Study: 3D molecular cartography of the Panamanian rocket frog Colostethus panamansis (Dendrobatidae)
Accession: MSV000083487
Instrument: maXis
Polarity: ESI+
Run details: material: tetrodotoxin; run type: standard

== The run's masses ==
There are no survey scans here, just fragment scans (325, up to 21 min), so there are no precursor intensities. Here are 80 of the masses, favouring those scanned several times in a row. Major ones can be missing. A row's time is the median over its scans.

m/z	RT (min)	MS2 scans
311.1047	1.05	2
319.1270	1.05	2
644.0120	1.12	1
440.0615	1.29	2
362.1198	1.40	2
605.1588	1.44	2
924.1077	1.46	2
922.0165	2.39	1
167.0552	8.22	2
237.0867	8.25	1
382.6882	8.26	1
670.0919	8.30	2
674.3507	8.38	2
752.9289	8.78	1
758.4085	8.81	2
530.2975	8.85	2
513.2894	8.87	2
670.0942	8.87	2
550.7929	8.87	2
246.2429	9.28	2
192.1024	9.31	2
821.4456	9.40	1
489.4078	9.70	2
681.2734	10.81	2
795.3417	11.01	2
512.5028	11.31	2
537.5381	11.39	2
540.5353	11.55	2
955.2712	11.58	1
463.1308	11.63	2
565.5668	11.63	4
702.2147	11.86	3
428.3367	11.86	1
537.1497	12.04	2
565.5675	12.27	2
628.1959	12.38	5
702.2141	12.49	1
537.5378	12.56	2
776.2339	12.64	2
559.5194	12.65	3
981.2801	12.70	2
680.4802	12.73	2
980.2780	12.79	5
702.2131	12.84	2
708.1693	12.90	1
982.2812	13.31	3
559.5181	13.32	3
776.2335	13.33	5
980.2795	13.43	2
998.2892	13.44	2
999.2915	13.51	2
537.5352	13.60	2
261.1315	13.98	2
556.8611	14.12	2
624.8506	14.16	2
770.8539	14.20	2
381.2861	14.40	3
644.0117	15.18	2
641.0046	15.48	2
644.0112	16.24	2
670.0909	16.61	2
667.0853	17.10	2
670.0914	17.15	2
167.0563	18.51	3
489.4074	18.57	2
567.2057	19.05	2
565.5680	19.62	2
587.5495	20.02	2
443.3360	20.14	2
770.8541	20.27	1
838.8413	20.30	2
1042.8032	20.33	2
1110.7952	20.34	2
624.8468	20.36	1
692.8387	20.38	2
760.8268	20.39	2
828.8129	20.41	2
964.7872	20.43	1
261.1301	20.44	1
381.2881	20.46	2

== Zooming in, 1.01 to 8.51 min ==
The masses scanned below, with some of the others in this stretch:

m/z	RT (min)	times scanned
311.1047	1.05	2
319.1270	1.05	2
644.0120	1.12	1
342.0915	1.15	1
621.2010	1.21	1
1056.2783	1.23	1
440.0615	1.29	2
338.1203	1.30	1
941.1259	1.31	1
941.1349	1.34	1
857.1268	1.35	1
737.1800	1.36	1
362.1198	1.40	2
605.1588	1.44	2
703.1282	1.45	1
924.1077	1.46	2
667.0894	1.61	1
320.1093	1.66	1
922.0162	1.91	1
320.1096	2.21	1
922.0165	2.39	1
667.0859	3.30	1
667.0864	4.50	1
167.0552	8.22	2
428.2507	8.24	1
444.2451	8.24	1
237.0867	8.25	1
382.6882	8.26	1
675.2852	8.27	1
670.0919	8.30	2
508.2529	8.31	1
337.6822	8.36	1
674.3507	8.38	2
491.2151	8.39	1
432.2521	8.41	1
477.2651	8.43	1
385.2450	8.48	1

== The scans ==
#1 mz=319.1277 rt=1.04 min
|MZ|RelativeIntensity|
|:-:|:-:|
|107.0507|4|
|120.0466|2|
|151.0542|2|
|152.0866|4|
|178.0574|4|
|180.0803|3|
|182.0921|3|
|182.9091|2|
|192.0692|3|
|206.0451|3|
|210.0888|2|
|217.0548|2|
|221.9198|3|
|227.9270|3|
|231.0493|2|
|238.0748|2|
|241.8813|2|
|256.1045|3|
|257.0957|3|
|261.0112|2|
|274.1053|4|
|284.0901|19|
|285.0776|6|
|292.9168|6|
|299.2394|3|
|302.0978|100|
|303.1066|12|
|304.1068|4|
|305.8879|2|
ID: Ranked ion formulas (unconfirmed): C17H20FN2OS+, score 0.65; C17H17F2N2O2+, score 0.13. If right, neutral C17H19FN2OS, [M+H]+. Under C17H20FN2OS+: assigned product ions: 302.0978 C17H17FNOS+, 284.0901 C17H15FNS+, 152.0866 C9H11FN+. Precursor loses H2O + NH3 to 284.0901.

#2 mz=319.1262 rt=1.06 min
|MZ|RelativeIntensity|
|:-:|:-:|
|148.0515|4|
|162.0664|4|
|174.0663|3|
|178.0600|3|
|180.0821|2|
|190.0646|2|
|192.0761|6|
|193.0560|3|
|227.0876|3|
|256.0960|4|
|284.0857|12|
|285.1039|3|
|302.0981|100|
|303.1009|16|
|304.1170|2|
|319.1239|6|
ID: Ranked ion formulas (unconfirmed): C17H17F2N2O2+, score 0.69. If right, neutral C17H16F2N2O2, [M+H]+. Under C17H17F2N2O2+: peaks explained: 302.0981 C17H14F2NO2+, 284.0857 C17H12F2NO+, 256.0960 C16H12F2N+. Precursor loses NH3 to 302.0981.

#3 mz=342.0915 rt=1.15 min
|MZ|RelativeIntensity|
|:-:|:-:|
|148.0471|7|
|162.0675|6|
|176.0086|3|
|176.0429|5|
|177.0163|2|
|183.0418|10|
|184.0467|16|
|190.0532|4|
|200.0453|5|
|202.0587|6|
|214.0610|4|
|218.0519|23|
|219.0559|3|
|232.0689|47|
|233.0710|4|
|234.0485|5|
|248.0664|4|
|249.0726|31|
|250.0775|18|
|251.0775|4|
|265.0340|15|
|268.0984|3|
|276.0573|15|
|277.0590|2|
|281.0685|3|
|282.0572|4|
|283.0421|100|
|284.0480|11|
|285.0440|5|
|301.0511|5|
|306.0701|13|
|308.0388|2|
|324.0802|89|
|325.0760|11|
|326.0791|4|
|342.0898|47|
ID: C11H17N3NaO8+; most likely C11H17N3O8 as [M+Na]+. No structure assigned.
Structure candidates for C11H17N3O8 [M+Na]+, most likely first: Tetrodotoxin, N=C1NC(O)C2C3OC4(O)OC(C(O)C2(N1)C4O)C3(O)CO, p=0.36; NC1=NC(O)C2C3OC4(O)OC(C3O)C(O)C2(N1)C4(O)CO, p=0.05; other, p=0.59
Annotated peaks: 342.0898 C11H17N3NaO8+ precursor; 324.0802 C11H15N3NaO7+; 283.0421 C10H12NaO8+; 265.0340 C10H10NaO7+; 249.0726 C8H13N2O7+; 232.0689 C9H11N3NaO3+; 218.0519 C8H9N3NaO3+; 202.0587 C8H9N3NaO2+; 176.0429 C6H7N3NaO2+; 148.0471 C5H7N3NaO+

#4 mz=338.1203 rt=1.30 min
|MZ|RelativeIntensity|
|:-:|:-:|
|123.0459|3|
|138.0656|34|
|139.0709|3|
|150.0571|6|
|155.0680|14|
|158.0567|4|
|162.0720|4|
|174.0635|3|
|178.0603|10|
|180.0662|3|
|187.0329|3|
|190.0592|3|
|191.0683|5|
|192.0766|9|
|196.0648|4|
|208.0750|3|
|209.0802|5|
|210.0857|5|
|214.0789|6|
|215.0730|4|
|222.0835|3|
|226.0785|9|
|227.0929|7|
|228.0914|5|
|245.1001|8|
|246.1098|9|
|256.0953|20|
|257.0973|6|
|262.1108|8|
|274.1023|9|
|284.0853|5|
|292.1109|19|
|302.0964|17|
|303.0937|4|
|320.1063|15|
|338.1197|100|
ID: Ranked ion formulas (unconfirmed): C15H20N3O4S+, score 0.13. Precursor loses 2 H2O to 302.0964, CH2O2 + H2O to 274.1023, C5H7NO3 to 209.0802, C6H12O6 to 158.0567.

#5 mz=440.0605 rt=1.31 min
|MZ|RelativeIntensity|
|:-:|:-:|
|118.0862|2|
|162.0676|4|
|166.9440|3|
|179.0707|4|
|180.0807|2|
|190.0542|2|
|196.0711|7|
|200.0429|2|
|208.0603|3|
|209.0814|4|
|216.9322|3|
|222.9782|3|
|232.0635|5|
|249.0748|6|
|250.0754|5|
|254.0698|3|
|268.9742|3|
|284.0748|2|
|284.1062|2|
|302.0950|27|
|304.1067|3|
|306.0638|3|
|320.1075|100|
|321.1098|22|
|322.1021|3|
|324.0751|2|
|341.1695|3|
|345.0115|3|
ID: Ranked ion formulas (unconfirmed): C17H18N3O7S2+, score 0.12.

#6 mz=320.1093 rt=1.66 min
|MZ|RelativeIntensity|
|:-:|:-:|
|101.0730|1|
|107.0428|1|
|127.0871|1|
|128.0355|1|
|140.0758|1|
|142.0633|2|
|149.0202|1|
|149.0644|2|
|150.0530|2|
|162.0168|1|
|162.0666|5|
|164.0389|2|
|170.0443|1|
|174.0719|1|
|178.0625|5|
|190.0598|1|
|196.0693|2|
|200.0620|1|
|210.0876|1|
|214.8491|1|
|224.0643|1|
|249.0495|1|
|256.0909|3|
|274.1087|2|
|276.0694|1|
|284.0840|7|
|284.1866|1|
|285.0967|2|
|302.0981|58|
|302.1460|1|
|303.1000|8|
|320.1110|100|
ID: Tentative: Tetrodotoxin (C11H17N3O8, [M+H]+), NC1=NC(O)C2C3OC4(O)OC(C(O)C2(N1)C4O)C3(O)CO, or a close isomer. Belongs to Organoheterocyclic compounds > Diazanaphthalenes.
Annotated peaks: 320.1110 C11H18N3O8+ precursor; 302.0981 C11H16N3O7+; 256.0909 C10H14N3O5+; 210.0876 C9H12N3O3+; 190.0598 C9H8N3O2+; 162.0666 C8H8N3O+

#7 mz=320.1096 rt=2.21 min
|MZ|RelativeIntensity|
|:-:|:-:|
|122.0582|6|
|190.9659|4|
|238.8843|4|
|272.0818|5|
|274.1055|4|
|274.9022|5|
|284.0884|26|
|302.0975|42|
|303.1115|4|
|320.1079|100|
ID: Tentatively Tetrodotoxin, N=C1NC(O)C2C3OC4(O)OC(C(O)C2(N1)C4O)C3(O)CO (C11H17N3O8, [M+H]+).
Structure candidates for C11H17N3O8 [M+H]+, most likely first: Tetrodotoxin, N=C1NC(O)C2C3OC4(O)OC(C(O)C2(N1)C4O)C3(O)CO, p=0.52; NC(N)=NC12C(O)C3OC(O)(OC(C1C=O)C3(O)CO)C2O, p=0.03; other, p=0.45
Annotated peaks: 320.1079 C11H18N3O8+ precursor; 302.0975 C11H16N3O7+; 284.0884 C11H14N3O6+; 274.1055 C10H16N3O6+

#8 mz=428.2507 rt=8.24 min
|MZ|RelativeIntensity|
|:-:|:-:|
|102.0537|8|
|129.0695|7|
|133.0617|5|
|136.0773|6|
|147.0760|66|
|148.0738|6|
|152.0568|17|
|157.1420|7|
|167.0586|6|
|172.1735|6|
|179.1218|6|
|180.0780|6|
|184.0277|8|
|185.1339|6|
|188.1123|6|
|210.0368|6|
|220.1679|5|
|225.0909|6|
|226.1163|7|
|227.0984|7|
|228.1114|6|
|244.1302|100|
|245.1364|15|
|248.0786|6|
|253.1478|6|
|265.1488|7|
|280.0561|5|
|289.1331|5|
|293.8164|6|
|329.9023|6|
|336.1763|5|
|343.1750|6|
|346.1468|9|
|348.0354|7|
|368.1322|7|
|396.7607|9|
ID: Ion formula probably C19H34N5O6+. This spectrum alone may not be enough to confirm it.
Annotated peaks: 343.1750 C18H23N4O3+; 265.1488 C9H21N4O5+; 253.1478 C8H21N4O5+; 244.1302 C10H18N3O4+; 227.0984 C5H15N4O6+; 225.0909 C15H13O2+; 188.1123 C6H14N5O2+; 185.1339 C14H17+; 180.0780 C8H10N3O2+; 167.0586 C11H7N2+; 147.0760 C5H11N2O3+; 136.0773 C8H10NO+; 133.0617 C4H9N2O3+; 129.0695 C10H9+

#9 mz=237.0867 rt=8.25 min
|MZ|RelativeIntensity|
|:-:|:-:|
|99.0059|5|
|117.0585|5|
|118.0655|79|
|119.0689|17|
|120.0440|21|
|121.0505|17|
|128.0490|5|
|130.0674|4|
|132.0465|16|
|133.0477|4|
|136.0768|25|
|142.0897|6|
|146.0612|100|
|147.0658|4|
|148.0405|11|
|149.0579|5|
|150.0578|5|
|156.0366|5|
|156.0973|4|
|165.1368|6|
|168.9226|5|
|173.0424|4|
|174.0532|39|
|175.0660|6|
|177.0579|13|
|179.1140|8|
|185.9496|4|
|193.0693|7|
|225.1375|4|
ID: C11H12N2O4, seen as [M+H]+; assigned to Formylkynurenine, NC(CC(=O)c1ccccc1NC=O)C(=O)O. Likely class: Organooxygen compounds.
Structure candidates for C11H12N2O4 [M+H]+, most likely first: Formylkynurenine, NC(CC(=O)c1ccccc1NC=O)C(=O)O, p=0.94; other, p=0.06
Annotated peaks: 174.0532 C10H8NO2+; 149.0579 C9H9O2+; 148.0405 C8H6NO2+ from *C(=O)c1ccccc1NC=O; 146.0612 C9H8NO+; 136.0768 C8H10NO+; 128.0490 C9H6N+; 121.0505 C4H9O4+; 120.0440 C7H6NO+ from *c1ccccc1NC=O; 118.0655 C8H8N+; 99.0059 C4H3O3+

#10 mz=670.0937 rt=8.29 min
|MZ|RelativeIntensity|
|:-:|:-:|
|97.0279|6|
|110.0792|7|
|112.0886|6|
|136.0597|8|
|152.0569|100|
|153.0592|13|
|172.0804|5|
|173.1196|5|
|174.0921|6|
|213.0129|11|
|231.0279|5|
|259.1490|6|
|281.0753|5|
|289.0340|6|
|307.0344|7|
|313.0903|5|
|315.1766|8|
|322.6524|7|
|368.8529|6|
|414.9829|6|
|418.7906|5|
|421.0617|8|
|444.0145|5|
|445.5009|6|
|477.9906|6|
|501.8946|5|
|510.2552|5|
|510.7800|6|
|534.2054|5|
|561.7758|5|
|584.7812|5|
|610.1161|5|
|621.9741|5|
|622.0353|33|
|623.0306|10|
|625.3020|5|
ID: C19H26N7O16P2+; most likely C19H25N7O16P2 as [M+H]+. No structure assigned.
Structure candidates for C19H25N7O16P2 [M+H]+, most likely first: Nc1nc2c(ncn2C2OC(CO)C(OP(=O)(O)OCC3OC(n4ccc(=O)[nH]c4=O)C(O)C3OP(=O)(O)O)C2O)c(=O)[nH]1, p=0.15; Nc1nc2c(ncn2C2OC(COP(=O)(OCC3OC(n4ccc(=O)[nH]c4=O)C(O)C3O)OP(=O)(O)O)C(O)C2O)c(=O)[nH]1, p=0.14; Nc1nc2c(ncn2C2OC(COP(=O)(O)O)C(OP(=O)(O)OCC3OC(n4ccc(=O)[nH]c4=O)C(O)C3O)C2O)c(=O)[nH]1, p=0.09; Nc1nc2c(ncn2C2OC(COP(=O)(O)O)C(O)C2OP(=O)(O)OCC2OC(n3ccc(=O)[nH]c3=O)C(O)C2O)c(=O)[nH]1, p=0.09; Nc1nc2c(ncn2C2OC(COP(=O)(O)OP(=O)(O)OCC3OC(n4ccc(=O)[nH]c4=O)C(O)C3O)C(O)C2O)c(=O)[nH]1, p=0.08; other, p=0.45
Annotated peaks: 622.0353 C17H18N7O15P2+; 136.0597 C4H10NO4+; 97.0279 C5H5O2+

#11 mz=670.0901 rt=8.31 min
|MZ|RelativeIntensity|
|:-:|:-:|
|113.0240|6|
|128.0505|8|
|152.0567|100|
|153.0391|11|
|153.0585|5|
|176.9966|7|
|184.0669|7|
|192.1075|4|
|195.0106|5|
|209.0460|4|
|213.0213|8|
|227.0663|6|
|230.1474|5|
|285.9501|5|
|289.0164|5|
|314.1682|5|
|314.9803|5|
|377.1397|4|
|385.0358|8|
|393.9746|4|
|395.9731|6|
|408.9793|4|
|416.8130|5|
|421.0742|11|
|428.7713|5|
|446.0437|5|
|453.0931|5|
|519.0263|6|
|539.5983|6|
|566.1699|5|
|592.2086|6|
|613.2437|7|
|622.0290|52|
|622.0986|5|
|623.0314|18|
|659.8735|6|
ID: Ion formula probably C19H26N7O16P2+.
Structure candidates for C19H25N7O16P2 [M+H]+, most likely first: Nc1nc2c(ncn2C2OC(CO)C(OP(=O)(O)OCC3OC(n4ccc(=O)[nH]c4=O)C(O)C3OP(=O)(O)O)C2O)c(=O)[nH]1, p=0.37; other, p=0.63
Annotated peaks: 622.0290 C17H18N7O15P2+; 113.0240 C5H5O3+

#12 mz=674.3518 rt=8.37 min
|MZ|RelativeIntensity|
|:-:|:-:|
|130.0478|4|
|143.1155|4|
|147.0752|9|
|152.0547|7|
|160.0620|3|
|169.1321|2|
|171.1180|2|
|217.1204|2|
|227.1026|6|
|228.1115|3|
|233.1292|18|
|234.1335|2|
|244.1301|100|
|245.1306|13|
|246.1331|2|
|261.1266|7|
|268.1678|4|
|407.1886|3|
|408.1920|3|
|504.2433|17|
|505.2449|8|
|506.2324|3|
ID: C32H48N7O9+; most likely C32H47N7O9 as [M+H]+. No structure assigned.
Structure candidates for C32H47N7O9 [M+H]+, most likely first: CC(N)C(=O)NC(C(=O)N1CCCC1C(=O)NC(Cc1ccc(O)cc1)C(=O)N1CCCC1C(=O)NC(CCC(N)=O)C(=O)O)C(C)C, p=0.51; other, p=0.49
Annotated peaks: 261.1266 C19H17O+; 233.1292 C13H17N2O2+; 152.0547 C4H10NO5+

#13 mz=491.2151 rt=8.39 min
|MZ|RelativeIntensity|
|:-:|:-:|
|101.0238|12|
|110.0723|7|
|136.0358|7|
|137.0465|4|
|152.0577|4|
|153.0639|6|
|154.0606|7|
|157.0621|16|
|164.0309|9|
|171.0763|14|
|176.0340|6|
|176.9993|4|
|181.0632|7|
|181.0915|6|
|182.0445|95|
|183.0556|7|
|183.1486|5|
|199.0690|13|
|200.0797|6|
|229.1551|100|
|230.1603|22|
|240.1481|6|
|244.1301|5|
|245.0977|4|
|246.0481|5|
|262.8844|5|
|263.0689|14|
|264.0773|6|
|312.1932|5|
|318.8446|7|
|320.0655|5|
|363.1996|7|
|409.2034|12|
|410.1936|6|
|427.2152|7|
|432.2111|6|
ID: C20H35N4O8S+; most likely C20H34N4O8S as [M+H]+. No structure assigned. Likely class: Polypeptides.
Annotated peaks: 244.1301 C10H18N3O4+; 240.1481 C15H18N3+; 229.1551 C11H21N2O3+; 183.1486 C10H19N2O+; 182.0445 C8H8NO4+; 176.0340 C9H6NO3+; 171.0763 C7H11N2O3+; 164.0309 C3H6N3O5+; 157.0621 C6H9N2O3+; 154.0606 C6H8N3O2+; 137.0465 C5H5N4O+; 110.0723 C5H8N3+; 101.0238 C4H5O3+

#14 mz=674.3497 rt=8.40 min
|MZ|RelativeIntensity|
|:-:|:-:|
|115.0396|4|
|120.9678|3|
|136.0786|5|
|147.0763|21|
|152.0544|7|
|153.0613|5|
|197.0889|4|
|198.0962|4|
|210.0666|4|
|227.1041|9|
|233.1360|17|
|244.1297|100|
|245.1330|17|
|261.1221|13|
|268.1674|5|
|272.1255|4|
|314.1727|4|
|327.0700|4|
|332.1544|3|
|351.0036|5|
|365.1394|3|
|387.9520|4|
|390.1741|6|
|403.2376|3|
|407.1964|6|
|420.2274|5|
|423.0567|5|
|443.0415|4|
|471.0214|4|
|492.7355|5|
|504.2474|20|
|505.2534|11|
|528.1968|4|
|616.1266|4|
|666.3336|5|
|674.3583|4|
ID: Ion formula probably C32H48N7O9+.
Structure candidates for C32H47N7O9 [M+H]+, most likely first: CC(N)C(=O)NC(C(=O)N1CCCC1C(=O)NC(Cc1ccc(O)cc1)C(=O)N1CCCC1C(=O)NC(CCC(N)=O)C(=O)O)C(C)C, p=0.20; other, p=0.80
Annotated peaks: 674.3583 C32H48N7O9+ precursor; 197.0889 C4H13N4O5+; 152.0544 C4H10NO5+; 147.0763 C5H11N2O3+

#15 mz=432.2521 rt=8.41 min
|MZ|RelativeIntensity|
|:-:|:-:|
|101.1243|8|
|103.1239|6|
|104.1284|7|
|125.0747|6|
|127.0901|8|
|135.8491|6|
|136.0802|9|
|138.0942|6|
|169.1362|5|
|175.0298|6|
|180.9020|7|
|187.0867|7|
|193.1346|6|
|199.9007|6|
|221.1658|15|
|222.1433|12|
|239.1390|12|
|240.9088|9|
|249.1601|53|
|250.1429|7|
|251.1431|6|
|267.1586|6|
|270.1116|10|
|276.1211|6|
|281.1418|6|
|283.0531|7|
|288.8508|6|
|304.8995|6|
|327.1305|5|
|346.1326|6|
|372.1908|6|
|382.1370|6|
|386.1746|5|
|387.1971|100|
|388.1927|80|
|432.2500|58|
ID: Precursor loses C2H7N to 387.1971. Low-mass fragments fit 103.1239 C5H15N2+.

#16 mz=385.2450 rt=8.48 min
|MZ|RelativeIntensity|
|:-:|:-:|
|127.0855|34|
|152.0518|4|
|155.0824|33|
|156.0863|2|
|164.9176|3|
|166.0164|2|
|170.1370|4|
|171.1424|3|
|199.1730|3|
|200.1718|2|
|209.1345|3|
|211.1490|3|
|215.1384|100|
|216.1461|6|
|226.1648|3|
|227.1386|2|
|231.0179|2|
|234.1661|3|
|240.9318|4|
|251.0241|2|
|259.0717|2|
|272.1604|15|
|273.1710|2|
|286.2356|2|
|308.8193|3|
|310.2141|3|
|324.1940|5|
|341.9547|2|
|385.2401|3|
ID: C18H33N4O5+; most likely C18H32N4O5 as [M+H]+. No structure assigned. Likely class: Polypeptides.
Structure candidates for C18H32N4O5 [M+H]+, most likely first: CCC(C)C(N)C(=O)NCC(=O)N1CCCC1C(=O)NC(C(=O)O)C(C)C (in silico), p=0.11; CC(C)CC(N)C(=O)NCC(=O)N1CCCC1C(=O)NC(C(=O)O)C(C)C (in silico), p=0.11; other, p=0.78
Annotated peaks: 385.2401 C18H33N4O5+ precursor; 324.1940 C16H26N3O4+; 272.1604 C12H22N3O4+; 215.1384 C10H19N2O3+; 155.0824 C7H11N2O2+; 127.0855 C6H11N2O+

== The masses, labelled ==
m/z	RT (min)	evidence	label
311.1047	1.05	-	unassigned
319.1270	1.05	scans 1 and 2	unassigned
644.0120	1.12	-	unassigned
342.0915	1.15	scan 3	probably C11H17N3O8 [M+Na]+
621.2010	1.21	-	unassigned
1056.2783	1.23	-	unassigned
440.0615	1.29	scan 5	unassigned
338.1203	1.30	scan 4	unassigned
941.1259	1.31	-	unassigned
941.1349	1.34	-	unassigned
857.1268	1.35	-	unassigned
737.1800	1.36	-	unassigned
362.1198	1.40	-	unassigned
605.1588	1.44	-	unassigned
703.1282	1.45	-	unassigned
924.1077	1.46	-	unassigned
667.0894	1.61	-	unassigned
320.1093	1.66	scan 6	tentatively Tetrodotoxin or an isomer, C11H17N3O8 [M+H]+
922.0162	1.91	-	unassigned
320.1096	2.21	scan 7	tentatively Tetrodotoxin, C11H17N3O8 [M+H]+
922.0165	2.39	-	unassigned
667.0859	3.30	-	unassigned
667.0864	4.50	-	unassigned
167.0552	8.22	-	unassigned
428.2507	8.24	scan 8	tentatively C19H34N5O6+
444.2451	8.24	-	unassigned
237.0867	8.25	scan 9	Formylkynurenine, C11H12N2O4 [M+H]+
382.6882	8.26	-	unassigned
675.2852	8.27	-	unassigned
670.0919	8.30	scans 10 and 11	probably C19H25N7O16P2 [M+H]+
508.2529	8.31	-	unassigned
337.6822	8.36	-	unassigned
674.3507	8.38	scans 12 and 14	probably C32H47N7O9 [M+H]+
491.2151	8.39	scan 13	probably C20H34N4O8S [M+H]+
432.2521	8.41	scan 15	unassigned
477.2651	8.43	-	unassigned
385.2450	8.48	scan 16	probably C18H32N4O5 [M+H]+